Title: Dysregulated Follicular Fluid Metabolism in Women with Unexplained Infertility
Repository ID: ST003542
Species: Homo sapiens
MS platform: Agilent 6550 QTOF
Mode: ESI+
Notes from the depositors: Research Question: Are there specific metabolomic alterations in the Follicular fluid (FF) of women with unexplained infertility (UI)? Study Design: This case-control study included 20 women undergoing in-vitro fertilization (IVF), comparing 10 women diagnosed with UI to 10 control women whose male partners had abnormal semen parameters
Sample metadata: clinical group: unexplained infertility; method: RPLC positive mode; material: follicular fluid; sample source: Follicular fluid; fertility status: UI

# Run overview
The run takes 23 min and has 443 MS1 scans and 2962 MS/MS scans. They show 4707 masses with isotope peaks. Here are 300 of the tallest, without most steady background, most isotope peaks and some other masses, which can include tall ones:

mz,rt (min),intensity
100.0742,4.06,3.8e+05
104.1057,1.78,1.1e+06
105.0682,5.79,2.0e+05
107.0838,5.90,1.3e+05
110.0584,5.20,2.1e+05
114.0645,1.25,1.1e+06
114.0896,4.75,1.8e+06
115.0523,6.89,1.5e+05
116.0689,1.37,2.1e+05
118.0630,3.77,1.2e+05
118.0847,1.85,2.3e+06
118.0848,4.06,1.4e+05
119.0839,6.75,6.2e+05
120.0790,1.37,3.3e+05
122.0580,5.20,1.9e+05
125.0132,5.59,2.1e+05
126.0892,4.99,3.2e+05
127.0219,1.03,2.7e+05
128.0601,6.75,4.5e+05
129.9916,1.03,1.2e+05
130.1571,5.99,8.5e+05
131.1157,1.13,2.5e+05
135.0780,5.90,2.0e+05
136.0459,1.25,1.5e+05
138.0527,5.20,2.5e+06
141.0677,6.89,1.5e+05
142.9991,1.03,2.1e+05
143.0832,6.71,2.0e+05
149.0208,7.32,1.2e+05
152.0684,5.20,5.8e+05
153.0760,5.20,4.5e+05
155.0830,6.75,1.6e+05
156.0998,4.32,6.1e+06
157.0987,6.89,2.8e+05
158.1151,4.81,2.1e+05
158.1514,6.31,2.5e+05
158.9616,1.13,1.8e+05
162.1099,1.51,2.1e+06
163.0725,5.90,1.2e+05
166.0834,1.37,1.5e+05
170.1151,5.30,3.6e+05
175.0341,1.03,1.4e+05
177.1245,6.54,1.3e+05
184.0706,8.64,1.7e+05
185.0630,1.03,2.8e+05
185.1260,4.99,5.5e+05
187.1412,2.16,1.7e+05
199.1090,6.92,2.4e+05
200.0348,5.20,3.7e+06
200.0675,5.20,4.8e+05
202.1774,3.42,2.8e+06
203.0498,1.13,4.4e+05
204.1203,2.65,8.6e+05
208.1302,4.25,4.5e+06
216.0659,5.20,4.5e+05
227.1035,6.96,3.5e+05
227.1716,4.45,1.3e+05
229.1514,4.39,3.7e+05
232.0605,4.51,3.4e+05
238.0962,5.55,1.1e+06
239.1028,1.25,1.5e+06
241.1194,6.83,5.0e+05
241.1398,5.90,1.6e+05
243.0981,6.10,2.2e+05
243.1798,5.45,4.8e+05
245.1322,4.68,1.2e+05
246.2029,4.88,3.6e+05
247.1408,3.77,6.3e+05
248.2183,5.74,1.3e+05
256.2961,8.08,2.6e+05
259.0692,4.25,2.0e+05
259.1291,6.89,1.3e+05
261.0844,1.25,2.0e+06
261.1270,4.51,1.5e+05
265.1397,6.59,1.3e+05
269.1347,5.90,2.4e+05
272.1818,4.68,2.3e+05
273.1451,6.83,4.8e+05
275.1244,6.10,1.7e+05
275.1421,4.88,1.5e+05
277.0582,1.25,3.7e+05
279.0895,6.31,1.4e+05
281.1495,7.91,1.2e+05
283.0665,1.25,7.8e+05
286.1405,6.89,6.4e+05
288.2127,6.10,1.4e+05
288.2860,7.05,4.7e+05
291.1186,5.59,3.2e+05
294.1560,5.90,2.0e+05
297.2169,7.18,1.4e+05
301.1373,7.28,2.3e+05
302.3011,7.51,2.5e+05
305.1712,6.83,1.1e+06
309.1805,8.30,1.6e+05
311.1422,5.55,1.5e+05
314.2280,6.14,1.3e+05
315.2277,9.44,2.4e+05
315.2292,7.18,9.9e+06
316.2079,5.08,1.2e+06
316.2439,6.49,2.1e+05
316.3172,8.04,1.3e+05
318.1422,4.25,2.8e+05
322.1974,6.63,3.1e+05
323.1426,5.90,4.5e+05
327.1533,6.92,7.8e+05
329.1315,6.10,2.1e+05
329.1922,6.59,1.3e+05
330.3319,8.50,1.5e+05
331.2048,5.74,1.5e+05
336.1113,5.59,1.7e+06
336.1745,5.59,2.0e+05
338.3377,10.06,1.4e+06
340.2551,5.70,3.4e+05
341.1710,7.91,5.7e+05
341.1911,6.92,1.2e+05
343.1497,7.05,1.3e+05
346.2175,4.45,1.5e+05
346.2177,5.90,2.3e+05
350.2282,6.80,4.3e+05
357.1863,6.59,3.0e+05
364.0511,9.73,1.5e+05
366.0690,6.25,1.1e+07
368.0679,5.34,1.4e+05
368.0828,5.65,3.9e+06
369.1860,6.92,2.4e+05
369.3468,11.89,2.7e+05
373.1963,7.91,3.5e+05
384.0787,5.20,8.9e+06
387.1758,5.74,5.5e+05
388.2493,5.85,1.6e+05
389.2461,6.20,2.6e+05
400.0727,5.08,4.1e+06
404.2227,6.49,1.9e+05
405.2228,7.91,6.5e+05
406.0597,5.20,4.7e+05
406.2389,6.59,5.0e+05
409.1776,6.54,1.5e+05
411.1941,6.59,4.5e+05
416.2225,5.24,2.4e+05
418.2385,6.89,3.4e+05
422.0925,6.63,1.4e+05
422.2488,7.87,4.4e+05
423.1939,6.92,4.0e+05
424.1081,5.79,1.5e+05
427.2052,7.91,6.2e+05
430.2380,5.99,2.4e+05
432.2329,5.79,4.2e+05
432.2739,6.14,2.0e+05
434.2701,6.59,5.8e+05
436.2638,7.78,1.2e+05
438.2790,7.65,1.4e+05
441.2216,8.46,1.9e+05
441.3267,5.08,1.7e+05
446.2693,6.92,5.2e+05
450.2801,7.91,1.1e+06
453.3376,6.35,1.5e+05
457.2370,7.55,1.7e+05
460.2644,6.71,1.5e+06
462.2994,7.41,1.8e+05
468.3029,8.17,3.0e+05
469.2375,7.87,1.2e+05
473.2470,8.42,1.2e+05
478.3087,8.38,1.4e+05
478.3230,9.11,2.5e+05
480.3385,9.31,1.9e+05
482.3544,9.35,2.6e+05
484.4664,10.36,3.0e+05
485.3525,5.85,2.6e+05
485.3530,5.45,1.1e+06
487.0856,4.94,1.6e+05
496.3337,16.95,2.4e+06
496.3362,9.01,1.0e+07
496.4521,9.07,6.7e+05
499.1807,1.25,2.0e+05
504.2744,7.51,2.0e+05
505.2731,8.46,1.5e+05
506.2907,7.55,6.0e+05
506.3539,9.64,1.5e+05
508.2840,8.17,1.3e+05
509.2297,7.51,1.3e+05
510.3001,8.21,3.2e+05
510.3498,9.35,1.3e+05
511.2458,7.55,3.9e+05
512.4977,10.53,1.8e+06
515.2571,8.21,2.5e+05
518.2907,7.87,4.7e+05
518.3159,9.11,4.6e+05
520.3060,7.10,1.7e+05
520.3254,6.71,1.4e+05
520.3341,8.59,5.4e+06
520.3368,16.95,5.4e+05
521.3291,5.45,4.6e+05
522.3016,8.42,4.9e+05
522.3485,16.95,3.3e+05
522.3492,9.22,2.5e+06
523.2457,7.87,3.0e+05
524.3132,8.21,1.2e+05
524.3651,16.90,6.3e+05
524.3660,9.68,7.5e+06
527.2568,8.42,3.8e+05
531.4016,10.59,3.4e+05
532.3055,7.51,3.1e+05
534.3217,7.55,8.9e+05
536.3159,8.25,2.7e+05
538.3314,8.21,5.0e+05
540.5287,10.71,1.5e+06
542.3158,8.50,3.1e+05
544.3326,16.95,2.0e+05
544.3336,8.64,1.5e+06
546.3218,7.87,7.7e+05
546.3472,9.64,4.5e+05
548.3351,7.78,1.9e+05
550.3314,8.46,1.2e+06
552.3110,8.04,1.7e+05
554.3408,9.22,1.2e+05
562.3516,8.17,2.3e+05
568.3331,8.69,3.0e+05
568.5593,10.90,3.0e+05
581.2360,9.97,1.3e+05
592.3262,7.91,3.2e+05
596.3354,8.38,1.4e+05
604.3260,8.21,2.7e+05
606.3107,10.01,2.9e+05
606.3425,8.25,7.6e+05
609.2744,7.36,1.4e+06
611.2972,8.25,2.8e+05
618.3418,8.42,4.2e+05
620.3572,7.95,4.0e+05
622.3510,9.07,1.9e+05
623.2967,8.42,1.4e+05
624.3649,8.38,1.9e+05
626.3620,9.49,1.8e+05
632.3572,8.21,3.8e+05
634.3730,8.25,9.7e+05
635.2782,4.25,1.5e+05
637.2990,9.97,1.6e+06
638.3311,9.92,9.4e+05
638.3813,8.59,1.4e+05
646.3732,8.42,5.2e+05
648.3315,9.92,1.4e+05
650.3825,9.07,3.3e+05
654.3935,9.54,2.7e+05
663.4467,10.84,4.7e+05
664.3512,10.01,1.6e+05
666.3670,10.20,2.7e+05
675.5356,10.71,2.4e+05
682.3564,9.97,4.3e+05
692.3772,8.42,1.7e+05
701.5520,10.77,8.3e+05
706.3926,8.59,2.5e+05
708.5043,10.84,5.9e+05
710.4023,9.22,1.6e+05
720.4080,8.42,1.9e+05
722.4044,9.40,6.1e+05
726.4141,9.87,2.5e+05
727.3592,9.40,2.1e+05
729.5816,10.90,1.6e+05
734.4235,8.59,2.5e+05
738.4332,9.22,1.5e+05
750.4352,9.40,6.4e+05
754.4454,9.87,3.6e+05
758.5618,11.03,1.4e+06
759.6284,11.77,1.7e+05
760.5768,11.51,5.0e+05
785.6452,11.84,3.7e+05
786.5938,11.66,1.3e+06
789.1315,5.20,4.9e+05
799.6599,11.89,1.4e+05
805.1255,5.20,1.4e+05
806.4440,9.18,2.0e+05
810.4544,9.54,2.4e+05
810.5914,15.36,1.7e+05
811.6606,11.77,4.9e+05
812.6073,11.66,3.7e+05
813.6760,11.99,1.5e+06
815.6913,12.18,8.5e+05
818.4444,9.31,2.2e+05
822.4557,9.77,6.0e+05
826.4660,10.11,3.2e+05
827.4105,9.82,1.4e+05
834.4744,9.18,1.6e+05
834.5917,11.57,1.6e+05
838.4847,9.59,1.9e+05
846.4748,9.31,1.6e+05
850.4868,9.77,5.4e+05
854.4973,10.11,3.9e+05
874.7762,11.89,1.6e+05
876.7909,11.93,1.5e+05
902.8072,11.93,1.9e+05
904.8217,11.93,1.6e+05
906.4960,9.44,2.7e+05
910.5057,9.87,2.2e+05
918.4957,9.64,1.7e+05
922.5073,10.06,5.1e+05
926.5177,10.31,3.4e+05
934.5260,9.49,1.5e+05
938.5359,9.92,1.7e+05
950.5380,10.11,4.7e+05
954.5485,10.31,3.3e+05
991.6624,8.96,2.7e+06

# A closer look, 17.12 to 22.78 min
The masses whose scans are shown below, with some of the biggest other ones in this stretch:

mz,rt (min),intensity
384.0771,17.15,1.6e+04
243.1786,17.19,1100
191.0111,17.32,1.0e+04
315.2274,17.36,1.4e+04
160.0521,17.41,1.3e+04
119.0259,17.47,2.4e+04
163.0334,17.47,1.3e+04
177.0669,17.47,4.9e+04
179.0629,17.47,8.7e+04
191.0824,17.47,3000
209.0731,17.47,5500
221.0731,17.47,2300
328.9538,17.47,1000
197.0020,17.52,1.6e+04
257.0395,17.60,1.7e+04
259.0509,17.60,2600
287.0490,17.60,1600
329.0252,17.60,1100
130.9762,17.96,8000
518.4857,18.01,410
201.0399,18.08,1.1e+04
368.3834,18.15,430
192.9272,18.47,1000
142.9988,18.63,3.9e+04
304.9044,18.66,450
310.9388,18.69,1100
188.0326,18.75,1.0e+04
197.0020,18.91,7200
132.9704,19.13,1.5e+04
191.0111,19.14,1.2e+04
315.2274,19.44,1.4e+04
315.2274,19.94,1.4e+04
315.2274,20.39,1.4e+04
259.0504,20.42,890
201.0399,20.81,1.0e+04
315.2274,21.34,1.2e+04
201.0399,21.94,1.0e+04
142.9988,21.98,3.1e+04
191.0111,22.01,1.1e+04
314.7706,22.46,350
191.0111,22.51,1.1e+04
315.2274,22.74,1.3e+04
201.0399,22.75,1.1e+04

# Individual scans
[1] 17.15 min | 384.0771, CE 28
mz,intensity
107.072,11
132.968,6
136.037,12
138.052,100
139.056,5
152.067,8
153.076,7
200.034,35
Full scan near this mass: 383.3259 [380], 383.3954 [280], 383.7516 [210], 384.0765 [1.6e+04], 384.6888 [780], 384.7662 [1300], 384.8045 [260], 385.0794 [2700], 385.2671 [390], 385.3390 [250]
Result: The ion is C16H16F2N3O4S+.

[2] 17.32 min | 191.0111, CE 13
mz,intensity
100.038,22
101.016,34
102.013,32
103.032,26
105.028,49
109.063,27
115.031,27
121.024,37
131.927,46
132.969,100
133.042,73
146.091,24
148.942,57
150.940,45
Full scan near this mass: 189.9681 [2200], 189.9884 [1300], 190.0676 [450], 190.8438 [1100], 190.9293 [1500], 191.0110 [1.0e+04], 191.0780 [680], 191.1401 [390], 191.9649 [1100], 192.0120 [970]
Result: Low-mass fragments fit 100.038 C4H6NO2+. Formula: undetermined. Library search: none.

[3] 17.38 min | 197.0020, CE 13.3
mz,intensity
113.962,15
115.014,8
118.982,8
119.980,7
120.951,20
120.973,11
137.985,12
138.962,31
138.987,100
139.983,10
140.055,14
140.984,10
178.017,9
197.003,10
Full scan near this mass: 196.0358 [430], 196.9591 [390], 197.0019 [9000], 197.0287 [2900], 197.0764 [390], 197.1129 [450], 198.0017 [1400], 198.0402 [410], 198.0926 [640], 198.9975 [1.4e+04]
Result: Likely inorganic or metal-containing ion. A better scan would help confirm this. (p = 0.78)

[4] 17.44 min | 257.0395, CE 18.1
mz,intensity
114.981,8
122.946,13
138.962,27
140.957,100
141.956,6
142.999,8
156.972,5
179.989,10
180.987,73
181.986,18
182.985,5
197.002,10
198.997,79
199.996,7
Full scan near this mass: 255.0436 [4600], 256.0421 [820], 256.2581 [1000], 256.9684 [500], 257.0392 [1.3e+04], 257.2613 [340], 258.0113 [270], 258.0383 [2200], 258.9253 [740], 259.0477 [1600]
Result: Tentative formulas, best first: C10H13N2O2S2+ 0.21. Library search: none.

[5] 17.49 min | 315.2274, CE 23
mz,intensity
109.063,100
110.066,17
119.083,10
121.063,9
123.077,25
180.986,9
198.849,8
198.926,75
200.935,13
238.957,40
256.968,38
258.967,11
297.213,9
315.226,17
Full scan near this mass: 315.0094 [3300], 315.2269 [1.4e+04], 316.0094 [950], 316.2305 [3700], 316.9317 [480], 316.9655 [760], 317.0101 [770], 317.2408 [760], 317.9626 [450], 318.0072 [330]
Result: Formula: undetermined. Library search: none.

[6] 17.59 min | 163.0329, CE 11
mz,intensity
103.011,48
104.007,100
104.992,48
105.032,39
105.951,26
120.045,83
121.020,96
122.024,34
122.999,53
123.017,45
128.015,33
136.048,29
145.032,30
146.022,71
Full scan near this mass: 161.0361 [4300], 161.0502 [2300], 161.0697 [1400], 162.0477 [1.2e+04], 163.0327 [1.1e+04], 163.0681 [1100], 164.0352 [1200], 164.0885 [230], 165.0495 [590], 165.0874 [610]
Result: Precursor loses C2H4O2 to 103.011. Formula: undetermined. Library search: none.

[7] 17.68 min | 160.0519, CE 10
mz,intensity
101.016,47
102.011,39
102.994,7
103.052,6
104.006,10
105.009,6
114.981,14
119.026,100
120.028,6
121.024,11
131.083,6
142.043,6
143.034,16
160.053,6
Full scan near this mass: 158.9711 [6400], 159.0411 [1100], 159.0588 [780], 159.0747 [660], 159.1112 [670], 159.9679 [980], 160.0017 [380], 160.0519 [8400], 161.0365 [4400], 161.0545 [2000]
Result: Low-mass fragments fit 103.052 C8H7+. Formula: undetermined. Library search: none.

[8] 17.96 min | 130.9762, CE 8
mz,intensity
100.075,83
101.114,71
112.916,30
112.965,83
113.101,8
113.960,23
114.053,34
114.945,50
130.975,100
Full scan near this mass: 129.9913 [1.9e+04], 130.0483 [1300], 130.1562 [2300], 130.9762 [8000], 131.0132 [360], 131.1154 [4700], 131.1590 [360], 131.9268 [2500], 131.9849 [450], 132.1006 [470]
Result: Likely inorganic or metal-containing ion. A better scan would help confirm this. (p = 0.76)

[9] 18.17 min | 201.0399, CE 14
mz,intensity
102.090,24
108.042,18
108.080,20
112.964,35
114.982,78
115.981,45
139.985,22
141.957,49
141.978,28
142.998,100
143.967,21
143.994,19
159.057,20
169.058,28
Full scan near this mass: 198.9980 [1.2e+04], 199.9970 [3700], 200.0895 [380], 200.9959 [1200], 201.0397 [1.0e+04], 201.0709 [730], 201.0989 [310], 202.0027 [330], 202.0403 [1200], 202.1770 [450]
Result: Low-mass fragments fit 108.080 C7H10N+. Formula: undetermined. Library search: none.

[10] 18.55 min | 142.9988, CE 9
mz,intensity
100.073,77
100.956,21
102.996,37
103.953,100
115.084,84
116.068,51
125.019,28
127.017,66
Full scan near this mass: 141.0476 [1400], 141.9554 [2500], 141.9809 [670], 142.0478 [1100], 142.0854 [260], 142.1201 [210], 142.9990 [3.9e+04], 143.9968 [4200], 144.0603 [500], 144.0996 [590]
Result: Likely inorganic or metal-containing ion. A better scan would help confirm this. (p = 0.73)

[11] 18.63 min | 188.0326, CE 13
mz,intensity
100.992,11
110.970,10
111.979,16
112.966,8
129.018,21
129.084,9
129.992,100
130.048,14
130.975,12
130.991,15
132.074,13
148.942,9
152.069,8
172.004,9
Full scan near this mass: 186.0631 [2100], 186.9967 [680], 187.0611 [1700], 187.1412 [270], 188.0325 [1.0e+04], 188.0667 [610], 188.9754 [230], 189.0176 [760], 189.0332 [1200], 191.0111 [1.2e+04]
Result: Low-mass fragments fit 129.018 C5H5O4+. Formula: undetermined. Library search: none.

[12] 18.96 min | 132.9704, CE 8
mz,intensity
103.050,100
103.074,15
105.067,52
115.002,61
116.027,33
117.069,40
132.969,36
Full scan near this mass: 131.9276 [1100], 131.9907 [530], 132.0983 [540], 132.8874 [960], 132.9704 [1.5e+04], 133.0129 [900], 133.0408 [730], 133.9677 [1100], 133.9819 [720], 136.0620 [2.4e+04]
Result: Formula: undetermined. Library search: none.

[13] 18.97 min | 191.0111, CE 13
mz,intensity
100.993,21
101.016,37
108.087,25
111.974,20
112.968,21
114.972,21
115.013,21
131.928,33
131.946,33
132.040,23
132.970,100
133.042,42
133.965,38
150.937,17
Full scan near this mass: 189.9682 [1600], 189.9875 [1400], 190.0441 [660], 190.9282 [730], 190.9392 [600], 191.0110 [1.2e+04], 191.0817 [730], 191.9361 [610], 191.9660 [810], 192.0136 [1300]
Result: Formula: undetermined. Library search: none.

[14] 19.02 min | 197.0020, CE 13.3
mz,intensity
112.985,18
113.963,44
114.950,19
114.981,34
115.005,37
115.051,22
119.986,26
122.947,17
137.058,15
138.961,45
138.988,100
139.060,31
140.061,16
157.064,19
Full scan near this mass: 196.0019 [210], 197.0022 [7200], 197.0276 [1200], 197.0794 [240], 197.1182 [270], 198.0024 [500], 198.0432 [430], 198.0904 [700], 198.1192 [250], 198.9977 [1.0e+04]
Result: Formula: undetermined. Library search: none.

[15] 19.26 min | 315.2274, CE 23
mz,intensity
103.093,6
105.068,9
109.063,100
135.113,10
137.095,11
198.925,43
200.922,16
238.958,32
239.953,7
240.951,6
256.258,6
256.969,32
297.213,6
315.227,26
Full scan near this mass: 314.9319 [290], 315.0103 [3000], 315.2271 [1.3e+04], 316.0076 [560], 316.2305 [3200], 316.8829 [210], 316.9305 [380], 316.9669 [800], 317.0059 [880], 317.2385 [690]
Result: Formula: undetermined. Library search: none.

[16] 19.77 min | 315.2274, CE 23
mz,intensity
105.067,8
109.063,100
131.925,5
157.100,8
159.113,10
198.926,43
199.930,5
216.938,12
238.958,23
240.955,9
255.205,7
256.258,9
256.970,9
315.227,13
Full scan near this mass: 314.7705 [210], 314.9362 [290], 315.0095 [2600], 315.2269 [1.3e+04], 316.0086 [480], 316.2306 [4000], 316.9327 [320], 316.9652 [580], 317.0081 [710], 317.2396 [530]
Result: [M+H]+ of C21H30O2, probably progesterone, CC(=O)C1CCC2C3CCC4=CC(=O)CCC4(C)C3CCC12C. A better scan would help confirm this. (p = 0.77).
Chance of each structure for C21H30O2 [M+H]+: progesterone, CC(=O)C1CCC2C3CCC4=CC(=O)CCC4(C)C3CCC12C 77%; other 23%
Annotated peaks: 315.227 C21H31O2+ precursor; 157.100 C12H13+; 109.063 C7H9O+

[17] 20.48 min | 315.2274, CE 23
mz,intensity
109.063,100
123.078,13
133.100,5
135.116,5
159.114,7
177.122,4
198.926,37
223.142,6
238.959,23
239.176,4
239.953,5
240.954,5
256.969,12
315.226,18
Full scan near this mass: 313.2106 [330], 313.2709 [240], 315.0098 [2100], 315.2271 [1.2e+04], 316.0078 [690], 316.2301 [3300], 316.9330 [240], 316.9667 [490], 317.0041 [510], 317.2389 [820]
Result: Best ion formula, uncertain: C19H32NaO2+. A better scan would help confirm this.

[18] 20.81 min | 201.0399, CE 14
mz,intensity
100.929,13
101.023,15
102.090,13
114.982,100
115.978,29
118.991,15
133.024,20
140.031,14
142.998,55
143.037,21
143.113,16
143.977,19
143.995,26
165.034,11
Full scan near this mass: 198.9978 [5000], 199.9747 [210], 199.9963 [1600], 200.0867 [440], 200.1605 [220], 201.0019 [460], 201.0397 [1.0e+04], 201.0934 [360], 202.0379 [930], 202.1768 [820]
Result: Low-mass fragments fit 101.023 C4H5O3+. Formula: undetermined. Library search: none.

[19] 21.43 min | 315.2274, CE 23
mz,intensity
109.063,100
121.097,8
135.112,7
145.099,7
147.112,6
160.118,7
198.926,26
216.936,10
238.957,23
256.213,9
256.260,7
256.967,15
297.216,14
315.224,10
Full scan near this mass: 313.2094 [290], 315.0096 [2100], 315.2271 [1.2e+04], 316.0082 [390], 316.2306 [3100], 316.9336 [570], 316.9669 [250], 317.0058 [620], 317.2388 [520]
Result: Best ion formula, uncertain: C19H32NaO2+. (p = 0.71).
Annotated peaks: 315.224 C19H32NaO2+ precursor; 297.216 C19H30NaO+ loss of H2O; 109.063 C7H9O+

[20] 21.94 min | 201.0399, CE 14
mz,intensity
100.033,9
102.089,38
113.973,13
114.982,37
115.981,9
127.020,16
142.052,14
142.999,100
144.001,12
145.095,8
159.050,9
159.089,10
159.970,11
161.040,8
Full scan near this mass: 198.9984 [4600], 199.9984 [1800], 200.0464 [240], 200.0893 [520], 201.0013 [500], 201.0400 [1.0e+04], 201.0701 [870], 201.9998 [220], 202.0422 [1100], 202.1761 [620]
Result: Formula: undetermined. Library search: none.

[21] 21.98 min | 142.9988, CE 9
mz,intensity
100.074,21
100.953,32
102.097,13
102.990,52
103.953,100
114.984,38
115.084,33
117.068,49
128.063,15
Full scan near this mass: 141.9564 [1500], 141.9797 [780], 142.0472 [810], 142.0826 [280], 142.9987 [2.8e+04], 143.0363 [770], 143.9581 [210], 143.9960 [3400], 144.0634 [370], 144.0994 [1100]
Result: Precursor loses C3H6 to 100.953. Formula: undetermined. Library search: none.

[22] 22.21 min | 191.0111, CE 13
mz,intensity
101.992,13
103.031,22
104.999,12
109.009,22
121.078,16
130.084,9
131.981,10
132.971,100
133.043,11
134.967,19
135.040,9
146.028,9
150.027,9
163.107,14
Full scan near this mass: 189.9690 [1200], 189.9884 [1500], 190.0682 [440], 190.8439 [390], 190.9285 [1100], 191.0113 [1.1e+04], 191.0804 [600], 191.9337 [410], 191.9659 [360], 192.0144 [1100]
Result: Formula: undetermined. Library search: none.

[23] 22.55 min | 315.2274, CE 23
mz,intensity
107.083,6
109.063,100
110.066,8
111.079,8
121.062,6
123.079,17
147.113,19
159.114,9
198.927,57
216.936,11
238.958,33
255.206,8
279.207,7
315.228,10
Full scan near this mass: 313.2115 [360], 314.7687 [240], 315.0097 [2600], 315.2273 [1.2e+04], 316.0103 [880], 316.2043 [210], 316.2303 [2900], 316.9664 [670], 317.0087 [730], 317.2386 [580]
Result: [M+H]+ of C21H30O2, probably progesterone, CC(=O)C1CCC2C3CCC4=CC(=O)CCC4(C)C3CCC12C.

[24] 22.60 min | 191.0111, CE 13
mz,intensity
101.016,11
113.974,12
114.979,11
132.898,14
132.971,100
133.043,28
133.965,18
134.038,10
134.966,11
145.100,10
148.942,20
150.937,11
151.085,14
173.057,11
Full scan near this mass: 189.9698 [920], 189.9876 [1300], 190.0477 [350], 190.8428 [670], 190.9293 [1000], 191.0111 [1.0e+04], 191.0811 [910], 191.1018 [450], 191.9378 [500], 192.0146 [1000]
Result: Formula: undetermined. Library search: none.

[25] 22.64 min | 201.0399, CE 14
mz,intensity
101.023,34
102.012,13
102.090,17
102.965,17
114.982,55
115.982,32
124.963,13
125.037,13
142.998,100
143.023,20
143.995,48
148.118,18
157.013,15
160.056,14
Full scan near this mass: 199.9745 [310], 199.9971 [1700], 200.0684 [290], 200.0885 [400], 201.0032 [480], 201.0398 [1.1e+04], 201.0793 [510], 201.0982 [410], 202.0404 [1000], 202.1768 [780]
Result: Low-mass fragments fit 101.023 C4H5O3+. Formula: undetermined. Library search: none.

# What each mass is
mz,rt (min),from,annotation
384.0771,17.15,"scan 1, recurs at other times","probably C16H16F2N3O4S+ (perhaps background, or a peak's tail)"
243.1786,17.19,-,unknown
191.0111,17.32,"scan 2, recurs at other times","unknown (perhaps background, or a peak's tail)"
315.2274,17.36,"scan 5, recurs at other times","unknown (perhaps background, or a peak's tail)"
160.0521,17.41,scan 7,unknown
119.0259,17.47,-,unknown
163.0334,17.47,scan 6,unknown
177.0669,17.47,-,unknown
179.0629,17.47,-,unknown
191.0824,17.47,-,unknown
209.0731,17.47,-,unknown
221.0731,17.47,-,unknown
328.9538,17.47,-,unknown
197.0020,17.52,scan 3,probably an inorganic or metal-containing ion
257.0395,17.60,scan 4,unknown
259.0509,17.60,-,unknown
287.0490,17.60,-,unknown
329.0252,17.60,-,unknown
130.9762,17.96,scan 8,probably an inorganic or metal-containing ion
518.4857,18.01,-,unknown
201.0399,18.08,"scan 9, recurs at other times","unknown (perhaps background, or a peak's tail)"
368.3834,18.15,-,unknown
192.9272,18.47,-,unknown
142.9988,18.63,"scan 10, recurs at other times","probably an inorganic or metal-containing ion (perhaps background, or a peak's tail)"
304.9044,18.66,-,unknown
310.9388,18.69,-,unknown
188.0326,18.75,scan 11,unknown
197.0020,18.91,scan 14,unknown
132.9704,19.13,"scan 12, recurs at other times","unknown (perhaps background, or a peak's tail)"
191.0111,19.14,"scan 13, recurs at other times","unknown (perhaps background, or a peak's tail)"
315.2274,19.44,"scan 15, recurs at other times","unknown (perhaps background, or a peak's tail)"
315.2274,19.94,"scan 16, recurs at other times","likely progesterone, C21H30O2 [M+H]+ (perhaps background, or a peak's tail)"
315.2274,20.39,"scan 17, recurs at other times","tentatively C19H32NaO2+ (perhaps background, or a peak's tail)"
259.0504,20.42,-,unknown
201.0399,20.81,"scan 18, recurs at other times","unknown (perhaps background, or a peak's tail)"
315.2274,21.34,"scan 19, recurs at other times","tentatively C19H32NaO2+ (perhaps background, or a peak's tail)"
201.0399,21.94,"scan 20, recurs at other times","unknown (perhaps background, or a peak's tail)"
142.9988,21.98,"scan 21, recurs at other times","unknown (perhaps background, or a peak's tail)"
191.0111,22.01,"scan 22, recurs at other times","unknown (perhaps background, or a peak's tail)"
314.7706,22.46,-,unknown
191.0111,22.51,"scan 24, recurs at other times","unknown (perhaps background, or a peak's tail)"
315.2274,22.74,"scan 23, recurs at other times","likely progesterone, C21H30O2 [M+H]+ (perhaps background, or a peak's tail)"
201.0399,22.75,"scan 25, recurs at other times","unknown (perhaps background, or a peak's tail)"